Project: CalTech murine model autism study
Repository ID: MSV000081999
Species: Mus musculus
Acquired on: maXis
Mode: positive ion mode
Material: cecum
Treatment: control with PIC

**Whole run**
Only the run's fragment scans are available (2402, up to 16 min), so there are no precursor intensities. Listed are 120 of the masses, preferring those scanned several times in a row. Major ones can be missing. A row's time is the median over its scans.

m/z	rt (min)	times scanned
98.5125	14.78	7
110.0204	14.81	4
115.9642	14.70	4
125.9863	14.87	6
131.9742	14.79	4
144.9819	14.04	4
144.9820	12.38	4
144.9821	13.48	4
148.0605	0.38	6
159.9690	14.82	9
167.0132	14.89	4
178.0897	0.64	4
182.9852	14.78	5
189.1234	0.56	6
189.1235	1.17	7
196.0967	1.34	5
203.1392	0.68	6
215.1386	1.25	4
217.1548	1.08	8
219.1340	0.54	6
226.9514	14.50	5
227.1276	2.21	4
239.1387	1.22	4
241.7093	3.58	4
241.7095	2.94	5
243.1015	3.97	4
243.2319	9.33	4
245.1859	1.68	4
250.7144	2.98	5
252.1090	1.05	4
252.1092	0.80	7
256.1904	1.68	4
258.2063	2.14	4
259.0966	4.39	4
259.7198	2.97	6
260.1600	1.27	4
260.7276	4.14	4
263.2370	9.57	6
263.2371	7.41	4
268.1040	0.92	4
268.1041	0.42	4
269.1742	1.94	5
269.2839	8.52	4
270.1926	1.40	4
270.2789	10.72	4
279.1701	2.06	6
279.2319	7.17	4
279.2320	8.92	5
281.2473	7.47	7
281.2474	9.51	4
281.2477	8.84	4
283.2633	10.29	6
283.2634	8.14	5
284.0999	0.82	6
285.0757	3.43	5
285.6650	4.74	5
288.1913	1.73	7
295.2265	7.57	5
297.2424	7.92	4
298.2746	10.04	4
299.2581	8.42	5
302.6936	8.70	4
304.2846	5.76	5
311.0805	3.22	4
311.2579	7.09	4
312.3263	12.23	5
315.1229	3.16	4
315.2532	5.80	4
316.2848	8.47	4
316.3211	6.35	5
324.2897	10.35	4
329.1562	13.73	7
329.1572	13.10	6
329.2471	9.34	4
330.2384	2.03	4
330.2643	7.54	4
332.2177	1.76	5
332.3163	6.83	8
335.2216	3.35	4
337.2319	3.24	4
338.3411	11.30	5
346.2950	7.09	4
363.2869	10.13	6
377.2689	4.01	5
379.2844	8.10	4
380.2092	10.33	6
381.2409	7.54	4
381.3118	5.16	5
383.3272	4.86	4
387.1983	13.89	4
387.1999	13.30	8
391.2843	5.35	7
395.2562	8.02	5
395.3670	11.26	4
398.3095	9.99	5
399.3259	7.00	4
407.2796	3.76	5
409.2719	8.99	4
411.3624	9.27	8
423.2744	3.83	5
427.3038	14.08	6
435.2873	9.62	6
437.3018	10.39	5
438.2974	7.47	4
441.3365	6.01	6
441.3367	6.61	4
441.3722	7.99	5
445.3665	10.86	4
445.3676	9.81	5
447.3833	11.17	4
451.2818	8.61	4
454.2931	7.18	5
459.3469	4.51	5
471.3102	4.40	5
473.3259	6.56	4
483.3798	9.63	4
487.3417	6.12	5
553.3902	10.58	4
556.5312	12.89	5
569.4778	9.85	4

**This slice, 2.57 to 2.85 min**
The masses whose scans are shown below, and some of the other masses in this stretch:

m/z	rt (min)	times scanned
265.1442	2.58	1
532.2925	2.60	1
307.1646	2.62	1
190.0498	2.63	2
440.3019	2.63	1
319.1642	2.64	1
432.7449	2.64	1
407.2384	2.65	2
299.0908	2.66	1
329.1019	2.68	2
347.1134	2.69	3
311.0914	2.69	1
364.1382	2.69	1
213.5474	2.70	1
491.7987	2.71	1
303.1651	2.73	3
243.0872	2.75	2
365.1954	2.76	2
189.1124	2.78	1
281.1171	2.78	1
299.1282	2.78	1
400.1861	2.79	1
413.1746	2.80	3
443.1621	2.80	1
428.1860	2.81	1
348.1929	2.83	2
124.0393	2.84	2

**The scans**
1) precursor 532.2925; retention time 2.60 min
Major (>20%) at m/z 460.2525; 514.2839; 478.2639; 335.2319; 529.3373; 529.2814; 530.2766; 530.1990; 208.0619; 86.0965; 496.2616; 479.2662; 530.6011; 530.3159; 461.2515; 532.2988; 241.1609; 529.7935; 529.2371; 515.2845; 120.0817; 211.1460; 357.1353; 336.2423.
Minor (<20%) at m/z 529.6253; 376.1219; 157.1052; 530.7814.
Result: The ion is C26H46NO8S+. This scan alone may not settle the call.
Peak formulas, by exact mass:
- 86.0965 C5H12N+
- 120.0817 C8H10N+
- 157.1052 C9H17S+
- 208.0619 C10H10NO4+
- 241.1609 C14H25OS+
- 357.1353 C17H25O6S+
- 460.2525 C26H38NO4S+
- 478.2639 C26H40NO5S+ (3 H2O lost)
- 514.2839 C26H44NO7S+ (H2O lost)
- 532.2988 precursor
Structure candidates for C26H45NO8S [M+H]+, most likely first:
- CC(CCC(=O)NCCS(=O)(=O)O)C1CCC2C3C(O)CC4C(O)C(O)CCC4(C)C3CC(O)C12C: 0.09
- CCC12CCC(O)CC1C(O)C(O)C1C3CCC(C(C)CCC(=O)NCCS(=O)(=O)O)C3C(O)CC12: 0.05
- CC(CC(O)C(=O)NCCS(=O)(=O)O)C1CCC2C3C(O)CC4CC(O)CCC4(C)C3CC(O)C12C: 0.04
- CC(CCC(=O)NCCS(=O)(=O)O)C1CCC2C3C(O)C(O)C4CC(O)CCC4(C)C3CC(O)C12C (in silico): 0.03
- something else: 0.79

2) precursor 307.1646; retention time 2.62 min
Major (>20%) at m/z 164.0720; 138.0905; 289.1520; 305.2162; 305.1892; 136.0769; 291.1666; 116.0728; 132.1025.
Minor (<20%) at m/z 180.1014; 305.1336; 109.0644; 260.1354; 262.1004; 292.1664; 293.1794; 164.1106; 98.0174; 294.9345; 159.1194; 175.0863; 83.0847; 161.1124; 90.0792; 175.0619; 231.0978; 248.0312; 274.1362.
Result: Ion formula probably C16H23N2O4+. Much of the strong signal is not assigned to this ion.

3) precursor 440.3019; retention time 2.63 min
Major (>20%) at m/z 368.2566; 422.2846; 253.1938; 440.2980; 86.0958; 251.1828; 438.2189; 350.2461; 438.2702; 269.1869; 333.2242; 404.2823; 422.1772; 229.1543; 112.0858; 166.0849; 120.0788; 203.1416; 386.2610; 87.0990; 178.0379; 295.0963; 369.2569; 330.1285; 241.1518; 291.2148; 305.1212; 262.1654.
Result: Losses from the precursor: 2 H2O to 404.2823. By mass alone: 86.0958 C5H12N+. Commonly read as 86.0958 (leucine or isoleucine immonium), though other structures fit.

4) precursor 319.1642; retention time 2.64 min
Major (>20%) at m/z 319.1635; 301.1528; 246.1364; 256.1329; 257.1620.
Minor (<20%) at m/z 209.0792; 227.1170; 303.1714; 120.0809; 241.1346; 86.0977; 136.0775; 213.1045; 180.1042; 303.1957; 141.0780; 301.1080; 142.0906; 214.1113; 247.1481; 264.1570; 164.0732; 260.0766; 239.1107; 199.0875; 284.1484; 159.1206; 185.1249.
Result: Losses from the precursor: H2O to 301.1528. Ranked ion formulas (unconfirmed): C17H23N2O4+ 0.78. The first would be C17H22N2O4 as [M+H]+. Under C17H23N2O4+: fragment formulas: 301.1528 C17H21N2O3+, 256.1329 C16H18NO2+, 241.1346 C15H17N2O+, 227.1170 C14H15N2O+, 209.0792 C11H13O4+, 199.0875 C12H11N2O+, 120.0809 C8H10N+, 86.0977 C5H12N+.

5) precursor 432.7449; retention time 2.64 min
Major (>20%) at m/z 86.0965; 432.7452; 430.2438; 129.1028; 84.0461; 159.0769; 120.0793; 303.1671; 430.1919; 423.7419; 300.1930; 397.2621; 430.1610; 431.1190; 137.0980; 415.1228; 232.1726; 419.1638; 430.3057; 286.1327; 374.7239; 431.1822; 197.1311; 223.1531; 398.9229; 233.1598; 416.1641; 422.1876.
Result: By mass alone: 86.0965 C5H12N+. Commonly read as 86.0965 (leucine or isoleucine immonium), though other structures fit.

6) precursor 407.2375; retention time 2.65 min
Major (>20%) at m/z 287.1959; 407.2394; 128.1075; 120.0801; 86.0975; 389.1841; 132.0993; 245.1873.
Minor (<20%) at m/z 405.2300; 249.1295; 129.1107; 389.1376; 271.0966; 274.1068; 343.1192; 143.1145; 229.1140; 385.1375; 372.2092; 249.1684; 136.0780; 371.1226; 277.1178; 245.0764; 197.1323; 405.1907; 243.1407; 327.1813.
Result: Losses from the precursor: C6H10O5 to 245.1873. By mass alone: 86.0975 C5H12N+. Commonly read as 86.0975 (leucine or isoleucine immonium), though other structures fit.

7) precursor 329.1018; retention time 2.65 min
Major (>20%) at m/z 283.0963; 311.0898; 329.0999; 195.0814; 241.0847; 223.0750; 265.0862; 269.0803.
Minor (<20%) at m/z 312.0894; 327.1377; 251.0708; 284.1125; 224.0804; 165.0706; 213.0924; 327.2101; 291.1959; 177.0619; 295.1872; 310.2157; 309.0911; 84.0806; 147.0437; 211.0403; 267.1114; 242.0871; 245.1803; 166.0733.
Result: The ion is C18H17O6+.
Peak formulas, by exact mass:
- 147.0437 C9H7O2+
- 165.0706 C13H9+
- 195.0814 C14H11O+
- 211.0403 C13H7O3+
- 213.0924 C14H13O2+
- 223.0750 C15H11O2+
- 241.0847 C15H13O3+ (C3H4O3 lost)
- 251.0708 C16H11O3+ (C2H6O3 lost)
- 265.0862 C17H13O3+ (CH2O2 + H2O lost)
- 269.0803 C16H13O4+ (C2H4O2 lost)
- 283.0963 C17H15O4+ (CH2O2 lost)
- 311.0898 C18H15O5+ (H2O lost)
- 329.0999 precursor

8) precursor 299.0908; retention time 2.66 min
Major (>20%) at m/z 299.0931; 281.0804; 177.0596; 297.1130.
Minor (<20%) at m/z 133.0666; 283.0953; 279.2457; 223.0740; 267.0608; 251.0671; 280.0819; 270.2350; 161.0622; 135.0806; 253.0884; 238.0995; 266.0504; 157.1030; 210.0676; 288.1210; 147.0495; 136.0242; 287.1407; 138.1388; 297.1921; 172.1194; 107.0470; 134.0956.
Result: Ion C17H15O5+, likely [M+H]+ of C17H14O5; structure open.

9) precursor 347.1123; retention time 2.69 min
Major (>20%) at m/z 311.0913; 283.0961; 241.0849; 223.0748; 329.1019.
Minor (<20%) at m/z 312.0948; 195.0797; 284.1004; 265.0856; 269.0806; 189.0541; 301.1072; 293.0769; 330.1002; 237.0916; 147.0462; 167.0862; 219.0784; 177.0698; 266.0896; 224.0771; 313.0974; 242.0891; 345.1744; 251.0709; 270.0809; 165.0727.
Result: Ion C18H19O7+, likely [M+H]+ of C18H18O7; structure open.
Peak formulas, by exact mass:
- 189.0541 C11H9O3+
- 195.0797 C14H11O+
- 223.0748 C15H11O2+
- 237.0916 C16H13O2+
- 241.0849 C15H13O3+
- 265.0856 C17H13O3+
- 269.0806 C16H13O4+ (C2H6O3 lost)
- 283.0961 C17H15O4+ (CH2O2 + H2O lost)
- 301.1072 C17H17O5+ (CH2O2 lost)
- 311.0913 C18H15O5+ (2 H2O lost)
- 329.1019 C18H17O6+ (H2O lost)

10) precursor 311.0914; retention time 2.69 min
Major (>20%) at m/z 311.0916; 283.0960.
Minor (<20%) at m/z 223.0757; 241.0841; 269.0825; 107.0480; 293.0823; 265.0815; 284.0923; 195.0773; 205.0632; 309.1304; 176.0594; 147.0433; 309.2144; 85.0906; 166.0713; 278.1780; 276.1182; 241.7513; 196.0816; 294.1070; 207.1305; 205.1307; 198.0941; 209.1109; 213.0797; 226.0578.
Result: Elutes with scan 9, and together they fit one molecule, C18H18O7, as [M+H]+ there and [M+H-2H2O]+ here. That would make the ion C18H15O5+.
Peak formulas, by exact mass:
- 107.0480 C7H7O+
- 147.0433 C9H7O2+
- 205.0632 C15H9O+
- 223.0757 C15H11O2+ (C3H4O3 lost)
- 241.0841 C15H13O3+ (C3H2O2 lost)
- 269.0825 C16H13O4+ (C2H2O lost)
- 283.0960 C17H15O4+ (CO lost)
- 293.0823 C18H13O4+ (H2O lost)
- 311.0916 precursor

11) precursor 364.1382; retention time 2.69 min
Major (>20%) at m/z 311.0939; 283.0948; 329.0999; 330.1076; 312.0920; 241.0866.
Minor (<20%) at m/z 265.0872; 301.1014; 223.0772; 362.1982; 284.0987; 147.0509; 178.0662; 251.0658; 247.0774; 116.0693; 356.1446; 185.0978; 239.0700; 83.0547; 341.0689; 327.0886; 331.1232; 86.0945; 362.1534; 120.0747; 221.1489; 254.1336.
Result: Appears at about the same time as scan 9, and together they fit one molecule, C18H18O7, as [M+H]+ there and [M+NH4]+ here. So this ion is probably C18H22NO7+.
Peak formulas, by exact mass:
- 178.0662 C13H8N+
- 239.0700 C15H11O3+
- 241.0866 C15H13O3+
- 265.0872 C17H13O3+
- 283.0948 C17H15O4+
- 329.0999 C18H17O6+ (H2O + NH3 lost)

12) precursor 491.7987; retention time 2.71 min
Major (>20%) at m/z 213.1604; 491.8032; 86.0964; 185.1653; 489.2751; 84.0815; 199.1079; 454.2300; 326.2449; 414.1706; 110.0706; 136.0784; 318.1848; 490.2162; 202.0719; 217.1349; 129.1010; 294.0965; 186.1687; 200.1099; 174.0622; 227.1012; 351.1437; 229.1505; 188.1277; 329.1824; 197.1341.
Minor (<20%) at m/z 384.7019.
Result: By mass alone: 86.0964 C5H12N+, 84.0815 C5H10N+. Commonly read as 86.0964 (leucine or isoleucine immonium), 84.0815 (lysine or pipecolate immonium), though other structures fit.

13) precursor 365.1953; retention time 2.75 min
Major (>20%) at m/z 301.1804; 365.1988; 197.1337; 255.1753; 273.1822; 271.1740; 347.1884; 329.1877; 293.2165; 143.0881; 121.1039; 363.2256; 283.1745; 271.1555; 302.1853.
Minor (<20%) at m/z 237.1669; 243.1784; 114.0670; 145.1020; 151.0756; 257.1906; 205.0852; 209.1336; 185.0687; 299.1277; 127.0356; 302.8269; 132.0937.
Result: Ion C20H29O6+, likely [M+H]+ of C20H28O6; structure open.

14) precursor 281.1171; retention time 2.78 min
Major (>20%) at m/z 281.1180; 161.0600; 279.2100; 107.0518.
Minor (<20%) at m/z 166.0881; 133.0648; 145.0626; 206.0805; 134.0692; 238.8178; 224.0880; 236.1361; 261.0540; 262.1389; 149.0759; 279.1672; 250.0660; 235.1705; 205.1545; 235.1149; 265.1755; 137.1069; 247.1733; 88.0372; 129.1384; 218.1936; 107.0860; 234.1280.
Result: Ion formula probably C18H17O3+.

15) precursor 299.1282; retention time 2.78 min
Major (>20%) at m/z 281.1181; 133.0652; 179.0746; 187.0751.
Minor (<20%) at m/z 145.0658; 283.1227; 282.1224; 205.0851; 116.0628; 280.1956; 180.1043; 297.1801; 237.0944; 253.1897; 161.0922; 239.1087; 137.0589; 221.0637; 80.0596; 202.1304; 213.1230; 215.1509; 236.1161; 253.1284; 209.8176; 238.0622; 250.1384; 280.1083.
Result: The ion is C18H19O4+.
Peak formulas, by exact mass:
- 133.0652 C9H9O+
- 137.0589 C8H9O2+
- 145.0658 C10H9O+
- 187.0751 C12H11O2+
- 205.0851 C12H13O3+ (C6H6O lost)
- 281.1181 C18H17O3+ (H2O lost)
Structure candidates for C18H18O4 [M+H]+, most likely first:
- Enterolactone, O=C1OCC(Cc2cccc(O)c2)C1Cc1cccc(O)c1: 0.25
- something else: 0.75

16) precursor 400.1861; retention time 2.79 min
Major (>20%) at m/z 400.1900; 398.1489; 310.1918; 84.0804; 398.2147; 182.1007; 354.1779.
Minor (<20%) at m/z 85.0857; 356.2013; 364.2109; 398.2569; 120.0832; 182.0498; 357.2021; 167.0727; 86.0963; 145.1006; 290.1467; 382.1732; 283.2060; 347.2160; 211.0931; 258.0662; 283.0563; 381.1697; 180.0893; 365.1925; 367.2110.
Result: Losses from the precursor: HCl to 364.2109. By mass alone: 86.0963 C5H12N+, 84.0804 C5H10N+. Commonly read as 86.0963 (leucine or isoleucine immonium), 84.0804 (lysine or pipecolate immonium), though other structures fit.

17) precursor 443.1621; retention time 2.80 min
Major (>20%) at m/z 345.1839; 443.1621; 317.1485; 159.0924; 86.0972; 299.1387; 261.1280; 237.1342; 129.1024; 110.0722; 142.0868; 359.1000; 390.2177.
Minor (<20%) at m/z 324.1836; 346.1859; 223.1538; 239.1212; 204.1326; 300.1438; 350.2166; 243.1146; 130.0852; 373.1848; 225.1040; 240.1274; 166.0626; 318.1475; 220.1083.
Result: Ion C16H32N2O8PS+, likely [M+H]+ of C16H31N2O8PS; structure open. Class: Carboxylic acids and derivatives. This scan alone may not settle the call.
Peak formulas, by exact mass:
- 86.0972 C5H12N+
- 129.1024 C6H13N2O+
- 130.0852 C6H12NO2+
- 142.0868 C7H12NO2+
- 166.0626 C5H13NO3P+
- 220.1083 C9H19NO3P+
- 223.1538 C10H23O5+
- 240.1274 C9H22NO4S+
- 261.1280 C11H21N2O3S+
- 324.1836 C14H30NO5S+
- 345.1839 C16H29N2O4S+ (H3PO4 lost)
- 443.1621 precursor
Structure candidates for C16H31N2O8PS [M+H]+, most likely first:
- CCCCC(=O)SCCNC(=O)CCNC(=O)C(O)C(C)(C)COP(=O)(O)O (in silico): 0.10
- CC(C)CC(=O)SCCNC(=O)CCNC(=O)C(O)C(C)(C)COP(=O)(O)O (in silico): 0.04
- something else: 0.86

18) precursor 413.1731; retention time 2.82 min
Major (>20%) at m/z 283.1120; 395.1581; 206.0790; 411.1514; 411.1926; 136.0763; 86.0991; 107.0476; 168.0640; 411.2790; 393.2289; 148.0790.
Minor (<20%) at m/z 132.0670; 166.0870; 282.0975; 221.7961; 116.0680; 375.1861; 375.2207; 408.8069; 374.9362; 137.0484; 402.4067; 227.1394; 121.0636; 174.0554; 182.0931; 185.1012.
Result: Ion C19H29N2O6S+, likely [M+H]+ of C19H28N2O6S; structure open. This scan alone may not settle the call.
Peak formulas, by exact mass:
- 121.0636 C8H9O+
- 136.0763 C8H10NO+
- 148.0790 C6H14NOS+
- 166.0870 C9H12NO2+
- 174.0554 C10H8NO2+
- 227.1394 C11H19N2O3+
- 282.0975 C13H16NO6+
- 283.1120 C13H19N2O3S+
Structure candidates for C19H28N2O6S [M+H]+, most likely first:
- CC(C)(CO)C(O)C(=O)NCCC(=O)NCCSC(=O)Cc1ccc(O)cc1 (in silico): 0.17
- something else: 0.83

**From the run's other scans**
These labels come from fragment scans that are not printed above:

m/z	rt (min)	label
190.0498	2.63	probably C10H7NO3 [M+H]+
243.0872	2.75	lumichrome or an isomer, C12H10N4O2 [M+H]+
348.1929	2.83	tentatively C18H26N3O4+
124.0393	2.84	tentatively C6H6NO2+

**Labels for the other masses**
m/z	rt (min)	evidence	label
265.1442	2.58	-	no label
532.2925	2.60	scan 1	probably C26H46NO8S+
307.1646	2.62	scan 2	tentatively C16H23N2O4+ (the spectrum may be mixed)
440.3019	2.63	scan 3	no label
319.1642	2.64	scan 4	no label
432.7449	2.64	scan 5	no label
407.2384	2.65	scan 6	no label
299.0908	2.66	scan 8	probably C17H14O5 [M+H]+
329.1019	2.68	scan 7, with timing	probably [M+H-H2O]+ of the molecule that gives 347.1134 (C18H18O7)
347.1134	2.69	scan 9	probably C18H18O7 [M+H]+
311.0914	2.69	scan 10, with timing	probably [M+H-2H2O]+ of the molecule that gives 347.1134 (C18H18O7)
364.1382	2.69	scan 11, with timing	probably [M+NH4]+ of the molecule that gives 347.1134 (C18H18O7)
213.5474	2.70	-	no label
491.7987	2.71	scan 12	no label
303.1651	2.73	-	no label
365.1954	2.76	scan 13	probably C20H28O6 [M+H]+
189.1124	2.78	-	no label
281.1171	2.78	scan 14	tentatively C18H17O3+
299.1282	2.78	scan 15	C18H19O4+
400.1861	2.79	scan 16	no label
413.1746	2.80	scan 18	probably C19H28N2O6S [M+H]+
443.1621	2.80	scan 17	probably C16H31N2O8PS [M+H]+
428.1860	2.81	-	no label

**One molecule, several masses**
- At 2.69 min, 4 masses probably come from one molecule, C18H18O7: 347.1134 [M+H]+, 364.1382 [M+NH4]+, 329.1019 [M+H-H2O]+ and 311.0914 [M+H-2H2O]+.